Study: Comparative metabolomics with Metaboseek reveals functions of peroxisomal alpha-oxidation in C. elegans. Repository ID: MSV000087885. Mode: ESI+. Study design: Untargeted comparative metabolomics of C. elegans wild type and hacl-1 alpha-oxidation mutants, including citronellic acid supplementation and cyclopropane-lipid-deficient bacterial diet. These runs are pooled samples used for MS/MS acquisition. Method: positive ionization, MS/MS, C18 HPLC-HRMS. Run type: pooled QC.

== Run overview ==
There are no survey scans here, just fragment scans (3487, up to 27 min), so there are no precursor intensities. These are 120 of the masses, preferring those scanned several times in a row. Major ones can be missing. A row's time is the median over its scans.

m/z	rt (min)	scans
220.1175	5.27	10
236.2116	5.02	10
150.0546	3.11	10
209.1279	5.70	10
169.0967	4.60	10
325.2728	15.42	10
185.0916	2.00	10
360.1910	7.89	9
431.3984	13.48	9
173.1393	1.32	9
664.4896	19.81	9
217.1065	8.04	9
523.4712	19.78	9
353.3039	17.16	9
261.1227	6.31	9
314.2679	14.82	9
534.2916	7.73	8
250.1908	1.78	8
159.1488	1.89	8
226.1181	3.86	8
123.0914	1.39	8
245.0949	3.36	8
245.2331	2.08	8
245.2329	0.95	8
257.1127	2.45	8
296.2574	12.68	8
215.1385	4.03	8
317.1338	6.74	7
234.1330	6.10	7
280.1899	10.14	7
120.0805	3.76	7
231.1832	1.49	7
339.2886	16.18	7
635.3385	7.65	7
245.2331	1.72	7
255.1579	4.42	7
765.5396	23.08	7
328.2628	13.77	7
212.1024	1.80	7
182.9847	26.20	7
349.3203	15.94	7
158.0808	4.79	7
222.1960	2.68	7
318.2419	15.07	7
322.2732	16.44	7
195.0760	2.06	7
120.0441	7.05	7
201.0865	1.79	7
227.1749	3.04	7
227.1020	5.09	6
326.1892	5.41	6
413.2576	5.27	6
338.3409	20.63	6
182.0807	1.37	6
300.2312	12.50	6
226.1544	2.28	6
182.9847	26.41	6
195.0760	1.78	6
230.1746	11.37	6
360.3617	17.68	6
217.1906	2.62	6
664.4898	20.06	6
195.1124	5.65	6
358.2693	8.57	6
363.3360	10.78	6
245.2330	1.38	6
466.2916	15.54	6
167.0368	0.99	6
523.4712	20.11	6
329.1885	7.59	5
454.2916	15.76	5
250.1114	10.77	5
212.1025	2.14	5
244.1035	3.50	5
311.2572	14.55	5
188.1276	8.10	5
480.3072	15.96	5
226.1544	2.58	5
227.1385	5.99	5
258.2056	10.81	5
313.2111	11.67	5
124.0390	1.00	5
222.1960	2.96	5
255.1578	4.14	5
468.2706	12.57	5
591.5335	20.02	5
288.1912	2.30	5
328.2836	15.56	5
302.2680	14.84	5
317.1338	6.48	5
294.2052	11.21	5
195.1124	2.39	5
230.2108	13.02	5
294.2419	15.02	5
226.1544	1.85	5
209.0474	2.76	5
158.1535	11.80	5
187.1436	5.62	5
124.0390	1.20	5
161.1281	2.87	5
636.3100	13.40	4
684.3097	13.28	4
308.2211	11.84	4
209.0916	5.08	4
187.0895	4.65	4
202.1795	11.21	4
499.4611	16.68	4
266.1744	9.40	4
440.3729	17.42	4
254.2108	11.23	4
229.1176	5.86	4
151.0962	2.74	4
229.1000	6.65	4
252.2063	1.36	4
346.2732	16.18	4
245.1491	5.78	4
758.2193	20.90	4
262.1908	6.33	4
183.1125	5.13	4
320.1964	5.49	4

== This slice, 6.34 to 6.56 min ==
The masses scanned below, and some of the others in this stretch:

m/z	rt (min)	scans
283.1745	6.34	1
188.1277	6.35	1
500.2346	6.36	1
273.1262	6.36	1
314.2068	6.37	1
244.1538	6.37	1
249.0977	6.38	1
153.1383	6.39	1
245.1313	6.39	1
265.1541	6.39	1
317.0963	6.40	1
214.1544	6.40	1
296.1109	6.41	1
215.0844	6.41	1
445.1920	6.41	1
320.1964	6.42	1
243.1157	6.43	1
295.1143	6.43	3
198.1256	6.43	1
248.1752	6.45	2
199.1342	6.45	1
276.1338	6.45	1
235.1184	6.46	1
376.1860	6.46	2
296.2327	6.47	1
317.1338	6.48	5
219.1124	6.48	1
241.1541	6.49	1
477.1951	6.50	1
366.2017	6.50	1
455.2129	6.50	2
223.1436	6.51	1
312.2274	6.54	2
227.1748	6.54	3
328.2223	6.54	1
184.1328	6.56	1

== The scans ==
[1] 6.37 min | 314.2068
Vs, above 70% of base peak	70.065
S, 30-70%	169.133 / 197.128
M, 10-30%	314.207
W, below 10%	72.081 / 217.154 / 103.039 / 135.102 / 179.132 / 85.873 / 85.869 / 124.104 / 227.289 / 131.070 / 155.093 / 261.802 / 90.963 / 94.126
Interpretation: [M+H]+ of C15H27N3O4; probably Pro-Val-Val, CC(C)C(NC(=O)C(NC(=O)C1CCCN1)C(C)C)C(=O)O or a near isomer. (p = 0.74).
Annotated peaks:
  314.207 precursor
  217.154 C10H21N2O3+ loss of C5H7NO
  197.128 C10H17N2O2+ loss of C5H11NO2
  169.133 C9H17N2O+ loss of C6H11NO3
  72.081 C4H10N+
  70.065 C4H8N+

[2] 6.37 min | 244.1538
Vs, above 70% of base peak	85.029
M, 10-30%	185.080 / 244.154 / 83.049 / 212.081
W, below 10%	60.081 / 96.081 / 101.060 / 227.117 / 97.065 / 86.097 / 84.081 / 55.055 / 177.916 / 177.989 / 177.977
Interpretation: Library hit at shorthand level: CAR 5:1 | C12H22NO4 | [M]+.
Annotated peaks:
  244.154 precursor
  185.080 C9H13O4+ loss of C3H9N
  101.060 C5H9O2+ loss of C7H13NO2
  85.029 C4H5O2+ loss of C8H17NO2
  83.049 C5H7O+ loss of C7H15NO3
  60.081 C3H10N+ loss of C9H12O4

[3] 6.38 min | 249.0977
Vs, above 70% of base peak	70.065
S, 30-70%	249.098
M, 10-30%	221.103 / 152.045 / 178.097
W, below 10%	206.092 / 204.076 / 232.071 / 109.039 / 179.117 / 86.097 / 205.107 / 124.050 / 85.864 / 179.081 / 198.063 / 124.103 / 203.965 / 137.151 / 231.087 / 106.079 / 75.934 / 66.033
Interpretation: The ion is C11H13N4O3+. (p = 0.98). Likely class: Carboxylic acids and derivatives.
Annotated peaks:
  249.098 precursor
  232.071 C11H10N3O3+ loss of NH3
  221.103 C10H13N4O2+ loss of CO
  206.092 C10H12N3O2+ loss of HNCO
  204.076 C10H10N3O2+ loss of CH3NO
  178.097 C9H12N3O+ loss of C2HNO2
  152.045 C6H6N3O2+ loss of C5H7NO
  109.039 C5H5N2O+ loss of C6H8N2O2
  70.065 C4H8N+ loss of C7H5N3O3

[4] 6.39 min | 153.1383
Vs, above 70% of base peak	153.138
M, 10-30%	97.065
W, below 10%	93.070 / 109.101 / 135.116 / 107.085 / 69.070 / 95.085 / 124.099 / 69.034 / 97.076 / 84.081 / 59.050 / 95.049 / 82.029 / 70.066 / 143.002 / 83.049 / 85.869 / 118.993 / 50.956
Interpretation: Ion formula probably C9H17N2+. (p = 0.80).
Annotated peaks:
  153.138 precursor
  109.101 C8H13+ loss of CH4N2
  107.085 C8H11+ loss of CH6N2
  97.076 C5H9N2+ loss of C4H8
  95.085 C7H11+ loss of C2H6N2
  93.070 C7H9+ loss of C2H8N2
  84.081 C5H10N+ loss of C4H7N
  70.066 C4H8N+ loss of C5H9N
  69.070 C5H9+ loss of C4H8N2

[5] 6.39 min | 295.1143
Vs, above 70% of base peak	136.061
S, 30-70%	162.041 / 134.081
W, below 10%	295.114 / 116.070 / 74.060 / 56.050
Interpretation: Likely formula C11H14N6O4 ([M+H]+, ion C11H15N6O4+). (p = 0.99).
Structure candidates for C11H14N6O4 [M+H]+, most likely first:
  COC(=O)C(NC(=O)Nc1ncnc2nc[nH]c12)C(C)O (in silico) (0.21)
  not listed (0.79)
Annotated peaks:
  295.114 precursor
  162.041 C6H4N5O+ loss of C5H11NO3
  136.061 C5H6N5+ loss of C6H9NO4
  134.081 C5H12NO3+ loss of C6H3N5O
  116.070 C5H10NO2+ loss of C6H5N5O2
  74.060 C3H8NO+

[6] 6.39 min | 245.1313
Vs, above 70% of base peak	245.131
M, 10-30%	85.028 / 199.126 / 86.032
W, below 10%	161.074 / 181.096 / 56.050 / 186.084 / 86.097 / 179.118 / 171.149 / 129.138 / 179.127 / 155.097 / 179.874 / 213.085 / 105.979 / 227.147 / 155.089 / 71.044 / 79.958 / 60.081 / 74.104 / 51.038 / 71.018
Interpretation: Precursor loses CH2O2 to 199.126. By mass alone: 171.149 C9H19N2O+, 129.138 C7H17N2+, 86.097 C5H12N+, 85.028 C4H5O2+. Often a marker: 86.097 (leucine or isoleucine immonium), 85.028 (the acylcarnitine marker); isomers are possible. No formula scored well. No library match.

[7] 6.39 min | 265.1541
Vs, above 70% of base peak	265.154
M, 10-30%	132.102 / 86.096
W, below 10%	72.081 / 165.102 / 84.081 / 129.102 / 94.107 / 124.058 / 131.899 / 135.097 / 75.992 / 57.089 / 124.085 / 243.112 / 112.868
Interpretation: The ion is C14H21N2O3+. (p = 0.96).
Structure candidates for C14H20N2O3 [M+H]+, most likely first:
  3-methyl-2-[(2-methylphenyl)carbamoylamino]pentanoic acid, CCC(C)C(NC(=O)Nc1ccccc1C)C(=O)O (0.16)
  Propacetamol, CCN(CC)CC(=O)Oc1ccc(NC(C)=O)cc1 (0.06)
  not listed (0.78)
Annotated peaks:
  265.154 precursor
  165.102 C9H13N2O+ loss of C5H8O2
  132.102 C6H14NO2+ loss of C8H7NO
  129.102 C6H13N2O+ loss of C8H8O2
  86.096 C5H12N+ loss of C9H9NO3
  84.081 C5H10N+ loss of C9H11NO3
  72.081 C4H10N+ loss of C10H11NO3

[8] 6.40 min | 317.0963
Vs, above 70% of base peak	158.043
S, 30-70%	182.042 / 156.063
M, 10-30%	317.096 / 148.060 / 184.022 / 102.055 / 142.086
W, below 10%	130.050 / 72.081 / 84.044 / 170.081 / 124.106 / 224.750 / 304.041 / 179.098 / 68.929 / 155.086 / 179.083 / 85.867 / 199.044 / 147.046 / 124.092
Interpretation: Comes out with scan 5, and the two masses fit one molecule, C11H14N6O4, as [M+H]+ there and [M+Na]+ here. So this ion is probably C11H14N6NaO4+.
Annotated peaks:
  317.096 precursor
  182.042 C6H9NNaO4+ loss of C5H5N5
  158.043 C5H5N5Na+ loss of C6H9NO4
  156.063 C5H11NNaO3+ loss of C6H3N5O
  148.060 C5H10NO4+ loss of C6H4N5Na
  142.086 C7H12NO2+ loss of C4H2N5NaO2
  130.050 C5H8NO3+ loss of C6H6N5NaO
  102.055 C4H8NO2+
  84.044 C4H6NO+
  72.081 C4H10N+

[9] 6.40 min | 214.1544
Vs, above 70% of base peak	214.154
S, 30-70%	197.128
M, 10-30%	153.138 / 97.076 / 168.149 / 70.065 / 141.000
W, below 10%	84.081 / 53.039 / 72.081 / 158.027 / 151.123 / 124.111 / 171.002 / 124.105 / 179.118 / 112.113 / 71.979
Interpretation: Likely formula C10H19N3O2 ([M+H]+, ion C10H20N3O2+). (p = 0.94).
Annotated peaks:
  214.154 precursor
  197.128 C10H17N2O2+ loss of NH3
  179.118 C10H15N2O+ loss of H2O + NH3
  168.149 C9H18N3+ loss of CH2O2
  153.138 C9H17N2+ loss of CH3NO2
  151.123 C9H15N2+ loss of CH5NO2
  124.111 C8H14N+ loss of C2H6N2O2
  112.113 C7H14N+ loss of C3H6N2O2
  97.076 C5H9N2+ loss of C5H11NO2
  84.081 C5H10N+ loss of C5H10N2O2
  72.081 C4H10N+ loss of C6H10N2O2
  70.065 C4H8N+ loss of C6H12N2O2
  53.039 C4H5+ loss of C6H15N3O2

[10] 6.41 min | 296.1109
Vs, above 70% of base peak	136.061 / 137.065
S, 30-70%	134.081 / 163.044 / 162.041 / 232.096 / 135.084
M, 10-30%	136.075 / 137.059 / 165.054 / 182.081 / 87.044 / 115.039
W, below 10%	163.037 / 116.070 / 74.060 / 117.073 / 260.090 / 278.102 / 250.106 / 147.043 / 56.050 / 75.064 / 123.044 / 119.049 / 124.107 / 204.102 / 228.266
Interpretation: Precursor loses CH2O2 + H2O to 232.096. By mass alone: 162.041 C6H4N5O+, 136.075 C8H10NO+, 136.061 C5H6N5+, 134.081 C5H12NO3+, 116.070 C5H10NO2+, 115.039 C5H7O3+, 87.044 C4H7O2+, 74.060 C3H8NO+. Often a marker: 136.075 (tyrosine immonium), 136.061 (protonated adenine); isomers are possible. No formula scored well. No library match.

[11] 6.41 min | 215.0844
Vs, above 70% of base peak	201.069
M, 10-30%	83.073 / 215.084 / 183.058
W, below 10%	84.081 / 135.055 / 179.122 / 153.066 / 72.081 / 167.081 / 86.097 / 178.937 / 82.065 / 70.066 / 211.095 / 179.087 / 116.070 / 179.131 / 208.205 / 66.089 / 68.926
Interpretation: Precursor loses CH4O to 183.058. Ranked ion formulas (unconfirmed): C9H15N2O2S+ 0.70. If right, neutral C9H14N2O2S, [M+H]+. Under C9H15N2O2S+: fragments: 201.069 C8H13N2O2S+, 183.058 C8H11N2OS+, 84.081 C5H10N+. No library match.

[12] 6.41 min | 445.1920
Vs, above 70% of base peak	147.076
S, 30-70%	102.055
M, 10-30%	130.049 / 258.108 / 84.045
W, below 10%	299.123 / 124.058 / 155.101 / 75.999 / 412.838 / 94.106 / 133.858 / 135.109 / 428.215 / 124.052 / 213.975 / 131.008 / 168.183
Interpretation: Probably not a sample metabolite as such: magnesium adduct ion, MgC16H36NO9Cl+. (p = 0.55)

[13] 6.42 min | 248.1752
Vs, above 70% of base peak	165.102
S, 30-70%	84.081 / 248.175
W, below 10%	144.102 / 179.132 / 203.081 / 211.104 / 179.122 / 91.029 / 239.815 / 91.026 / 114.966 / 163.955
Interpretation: Likely formula C14H21N3O ([M+H]+, ion C14H22N3O+). (p = 0.80).
Structure candidates for C14H21N3O [M+H]+, most likely first:
  3-pyrrolidin-1-yl-5-[[(2S)-pyrrolidin-2-yl]methoxy]pyridine, c1ncc(N2CCCC2)cc1OCC1CCCN1 (0.34)
  4-cyclopentyl-2-piperidin-2-yl-1H-pyrimidin-6-one, O=c1cc(C2CCCC2)nc(C2CCCCN2)[nH]1 (0.06)
  not listed (0.60)
Annotated peaks:
  248.175 precursor
  165.102 C9H13N2O+ loss of C5H9N
  84.081 C5H10N+ loss of C9H12N2O

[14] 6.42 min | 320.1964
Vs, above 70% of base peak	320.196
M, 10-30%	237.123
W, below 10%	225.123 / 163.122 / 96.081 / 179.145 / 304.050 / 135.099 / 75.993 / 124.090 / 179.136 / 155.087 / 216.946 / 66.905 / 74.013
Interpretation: By mass alone: 163.122 C10H15N2+, 96.081 C6H10N+. Ranked ion formulas (unconfirmed): C17H26N3O3+ 0.24. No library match.

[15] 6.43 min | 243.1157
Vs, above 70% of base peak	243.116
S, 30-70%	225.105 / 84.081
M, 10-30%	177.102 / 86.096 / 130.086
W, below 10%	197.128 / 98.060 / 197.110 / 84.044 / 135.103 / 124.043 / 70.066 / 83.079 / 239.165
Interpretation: The ion is C11H19N2O2S+. (p = 0.96).
Annotated peaks:
  243.116 precursor
  225.105 C11H17N2OS+ loss of H2O
  197.128 C10H17N2O2+ loss of CH2S
  197.110 C10H17N2S+ loss of CH2O2
  177.102 C10H13N2O+
  130.086 C6H12NO2+ loss of C5H7NS
  124.043 C3H10NO2S+ loss of C8H9N
  98.060 C5H8NO+ loss of C6H11NOS
  86.096 C5H12N+ loss of C6H7NO2S
  84.081 C5H10N+ loss of C6H9NO2S
  84.044 C4H6NO+ loss of C7H13NOS
  70.066 C4H8N+ loss of C7H11NO2S

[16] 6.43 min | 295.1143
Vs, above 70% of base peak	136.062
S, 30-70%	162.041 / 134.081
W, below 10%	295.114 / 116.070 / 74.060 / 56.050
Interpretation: Likely formula C11H14N6O4 ([M+H]+, ion C11H15N6O4+). (p = 0.99).
Structure candidates for C11H14N6O4 [M+H]+, most likely first:
  COC(=O)C(NC(=O)Nc1ncnc2nc[nH]c12)C(C)O (in silico) (0.21)
  not listed (0.79)
Annotated peaks:
  295.114 precursor
  162.041 C6H4N5O+ loss of C5H11NO3
  136.062 C5H6N5+ loss of C6H9NO4
  134.081 C5H12NO3+ loss of C6H3N5O
  116.070 C5H10NO2+ loss of C6H5N5O2

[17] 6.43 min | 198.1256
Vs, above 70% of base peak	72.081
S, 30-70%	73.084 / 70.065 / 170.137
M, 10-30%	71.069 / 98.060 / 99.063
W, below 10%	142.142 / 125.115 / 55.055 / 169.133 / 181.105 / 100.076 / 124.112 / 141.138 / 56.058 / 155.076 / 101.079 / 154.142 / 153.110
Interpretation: By mass alone: 98.060 C5H8NO+, 72.081 C4H10N+, 70.065 C4H8N+. Often a marker: 70.065 (proline immonium); isomers are possible. No formula scored well. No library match.

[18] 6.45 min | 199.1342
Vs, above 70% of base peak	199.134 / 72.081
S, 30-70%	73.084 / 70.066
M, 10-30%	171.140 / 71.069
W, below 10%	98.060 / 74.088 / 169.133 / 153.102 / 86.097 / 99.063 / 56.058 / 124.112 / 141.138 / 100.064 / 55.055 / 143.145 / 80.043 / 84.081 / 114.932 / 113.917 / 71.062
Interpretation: Precursor loses CO to 171.140. By mass alone: 124.112 C8H14N+. No formula scored well. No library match.

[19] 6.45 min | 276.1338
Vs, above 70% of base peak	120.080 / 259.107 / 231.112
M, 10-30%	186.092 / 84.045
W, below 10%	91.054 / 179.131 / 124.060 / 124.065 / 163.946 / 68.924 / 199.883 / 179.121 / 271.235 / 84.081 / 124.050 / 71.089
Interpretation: The ion is C14H18N3O3+. (p = 1.00).
Annotated peaks:
  259.107 C14H15N2O3+ loss of NH3
  231.112 C13H15N2O2+ loss of CH3NO
  186.092 C12H12NO+ loss of C2H6N2O2
  124.050 C5H6N3O+ loss of C9H12O2
  120.080 C8H10N+ loss of C6H8N2O3
  91.054 C7H7+ loss of C7H11N3O3
  84.081 C5H10N+ loss of C9H8N2O3
  84.045 C4H6NO+ loss of C10H12N2O2

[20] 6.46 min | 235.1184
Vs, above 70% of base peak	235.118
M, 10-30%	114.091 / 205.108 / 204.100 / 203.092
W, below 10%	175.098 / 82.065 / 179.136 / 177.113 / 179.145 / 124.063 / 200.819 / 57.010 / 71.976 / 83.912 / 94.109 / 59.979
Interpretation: Ion formula probably C11H15N4O2+. (p = 0.76).
Structure candidates for C11H14N4O2 [M+H]+, most likely first:
  epirizole, COc1cc(C)nc(-n2nc(C)cc2OC)n1 (0.13)
  COC1Nc2nccnc2C(=O)N2CCCC12 (0.04)
  not listed (0.83)
Annotated peaks:
  235.118 precursor
  205.108 C10H13N4O+ loss of CH2O
  204.100 C10H12N4O+•
  203.092 C10H11N4O+ loss of CH4O
  175.098 C9H11N4+ loss of C2H4O2
  124.063 C6H8N2O+•
  114.091 C6H12NO+ loss of C5H3N3O
  82.065 C5H8N+ loss of C6H7N3O2

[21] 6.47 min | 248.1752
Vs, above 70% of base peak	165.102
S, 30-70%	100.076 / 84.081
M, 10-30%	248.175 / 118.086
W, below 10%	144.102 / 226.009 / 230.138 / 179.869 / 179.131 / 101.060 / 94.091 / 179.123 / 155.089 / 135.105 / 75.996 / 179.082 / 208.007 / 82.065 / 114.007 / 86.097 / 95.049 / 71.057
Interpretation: Likely formula C14H21N3O ([M+H]+, ion C14H22N3O+). (p = 0.72).
Structure candidates for C14H21N3O [M+H]+, most likely first:
  3-pyrrolidin-1-yl-5-[[(2S)-pyrrolidin-2-yl]methoxy]pyridine, c1ncc(N2CCCC2)cc1OCC1CCCN1 (0.16)
  not listed (0.84)
Annotated peaks:
  248.175 precursor
  165.102 C9H13N2O+ loss of C5H9N
  100.076 C5H10NO+ loss of C9H12N2
  84.081 C5H10N+ loss of C9H12N2O

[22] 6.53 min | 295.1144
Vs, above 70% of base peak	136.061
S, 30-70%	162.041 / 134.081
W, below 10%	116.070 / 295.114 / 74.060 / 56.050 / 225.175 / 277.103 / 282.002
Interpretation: Likely formula C11H14N6O4 ([M+H]+, ion C11H15N6O4+). (p = 0.99).
Structure candidates for C11H14N6O4 [M+H]+, most likely first:
  COC(=O)C(NC(=O)Nc1ncnc2nc[nH]c12)C(C)O (in silico) (0.21)
  not listed (0.79)
Annotated peaks:
  295.114 precursor
  162.041 C6H4N5O+ loss of C5H11NO3
  136.061 C5H6N5+ loss of C6H9NO4
  134.081 C5H12NO3+ loss of C6H3N5O
  116.070 C5H10NO2+ loss of C6H5N5O2

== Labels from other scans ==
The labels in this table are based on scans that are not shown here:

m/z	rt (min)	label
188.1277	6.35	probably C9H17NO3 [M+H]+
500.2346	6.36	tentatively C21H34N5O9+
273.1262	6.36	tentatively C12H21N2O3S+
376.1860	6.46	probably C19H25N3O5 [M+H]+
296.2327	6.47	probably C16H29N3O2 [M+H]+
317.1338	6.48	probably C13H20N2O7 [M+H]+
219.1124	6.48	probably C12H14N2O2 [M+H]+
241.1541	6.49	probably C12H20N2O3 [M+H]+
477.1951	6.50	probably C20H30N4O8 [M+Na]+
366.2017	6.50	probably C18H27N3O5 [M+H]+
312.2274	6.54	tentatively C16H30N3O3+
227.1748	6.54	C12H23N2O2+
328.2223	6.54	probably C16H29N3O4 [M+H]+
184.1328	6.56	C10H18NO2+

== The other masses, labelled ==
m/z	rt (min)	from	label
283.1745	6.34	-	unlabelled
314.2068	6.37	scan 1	likely Pro-Val-Val or an isomer, C15H27N3O4 [M+H]+
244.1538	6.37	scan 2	putatively CAR 5:1, C12H22NO4 [M]+
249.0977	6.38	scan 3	C11H13N4O3+
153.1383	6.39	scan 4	tentatively C9H17N2+
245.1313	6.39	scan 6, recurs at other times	unlabelled (perhaps background, or a peak's tail)
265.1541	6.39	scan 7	C14H21N2O3+
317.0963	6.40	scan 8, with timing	probably [M+Na]+ of the molecule that gives 295.1143 (C11H14N6O4)
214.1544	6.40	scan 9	probably C10H19N3O2 [M+H]+
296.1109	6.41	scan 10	unlabelled
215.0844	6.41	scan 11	unlabelled
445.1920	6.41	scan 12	probably a magnesium adduct ion
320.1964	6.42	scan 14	unlabelled
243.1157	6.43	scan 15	C11H19N2O2S+
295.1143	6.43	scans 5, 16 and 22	probably C11H14N6O4 [M+H]+
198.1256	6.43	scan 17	unlabelled
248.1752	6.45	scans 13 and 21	probably C14H21N3O [M+H]+
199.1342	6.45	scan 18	unlabelled
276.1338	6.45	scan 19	C14H18N3O3+
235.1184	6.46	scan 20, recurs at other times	tentatively C11H15N4O2+ (perhaps background, or a peak's tail)
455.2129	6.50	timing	probably [M+H]+ of the molecule that gives 477.1951 (C20H30N4O8)
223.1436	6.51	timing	probably [M+H-H2O]+ of the molecule that gives 241.1541 (C12H20N2O3)

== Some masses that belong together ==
- At 6.43 min, 2 masses probably come from one molecule, C11H14N6O4: 295.1143 [M+H]+ and 317.0963 [M+Na]+.
- At 6.49 min, 2 masses probably come from one molecule, C12H20N2O3: 241.1541 [M+H]+ and 223.1436 [M+H-H2O]+.
- At 6.50 min, 2 masses probably come from one molecule, C20H30N4O8: 477.1951 [M+Na]+ and 455.2129 [M+H]+.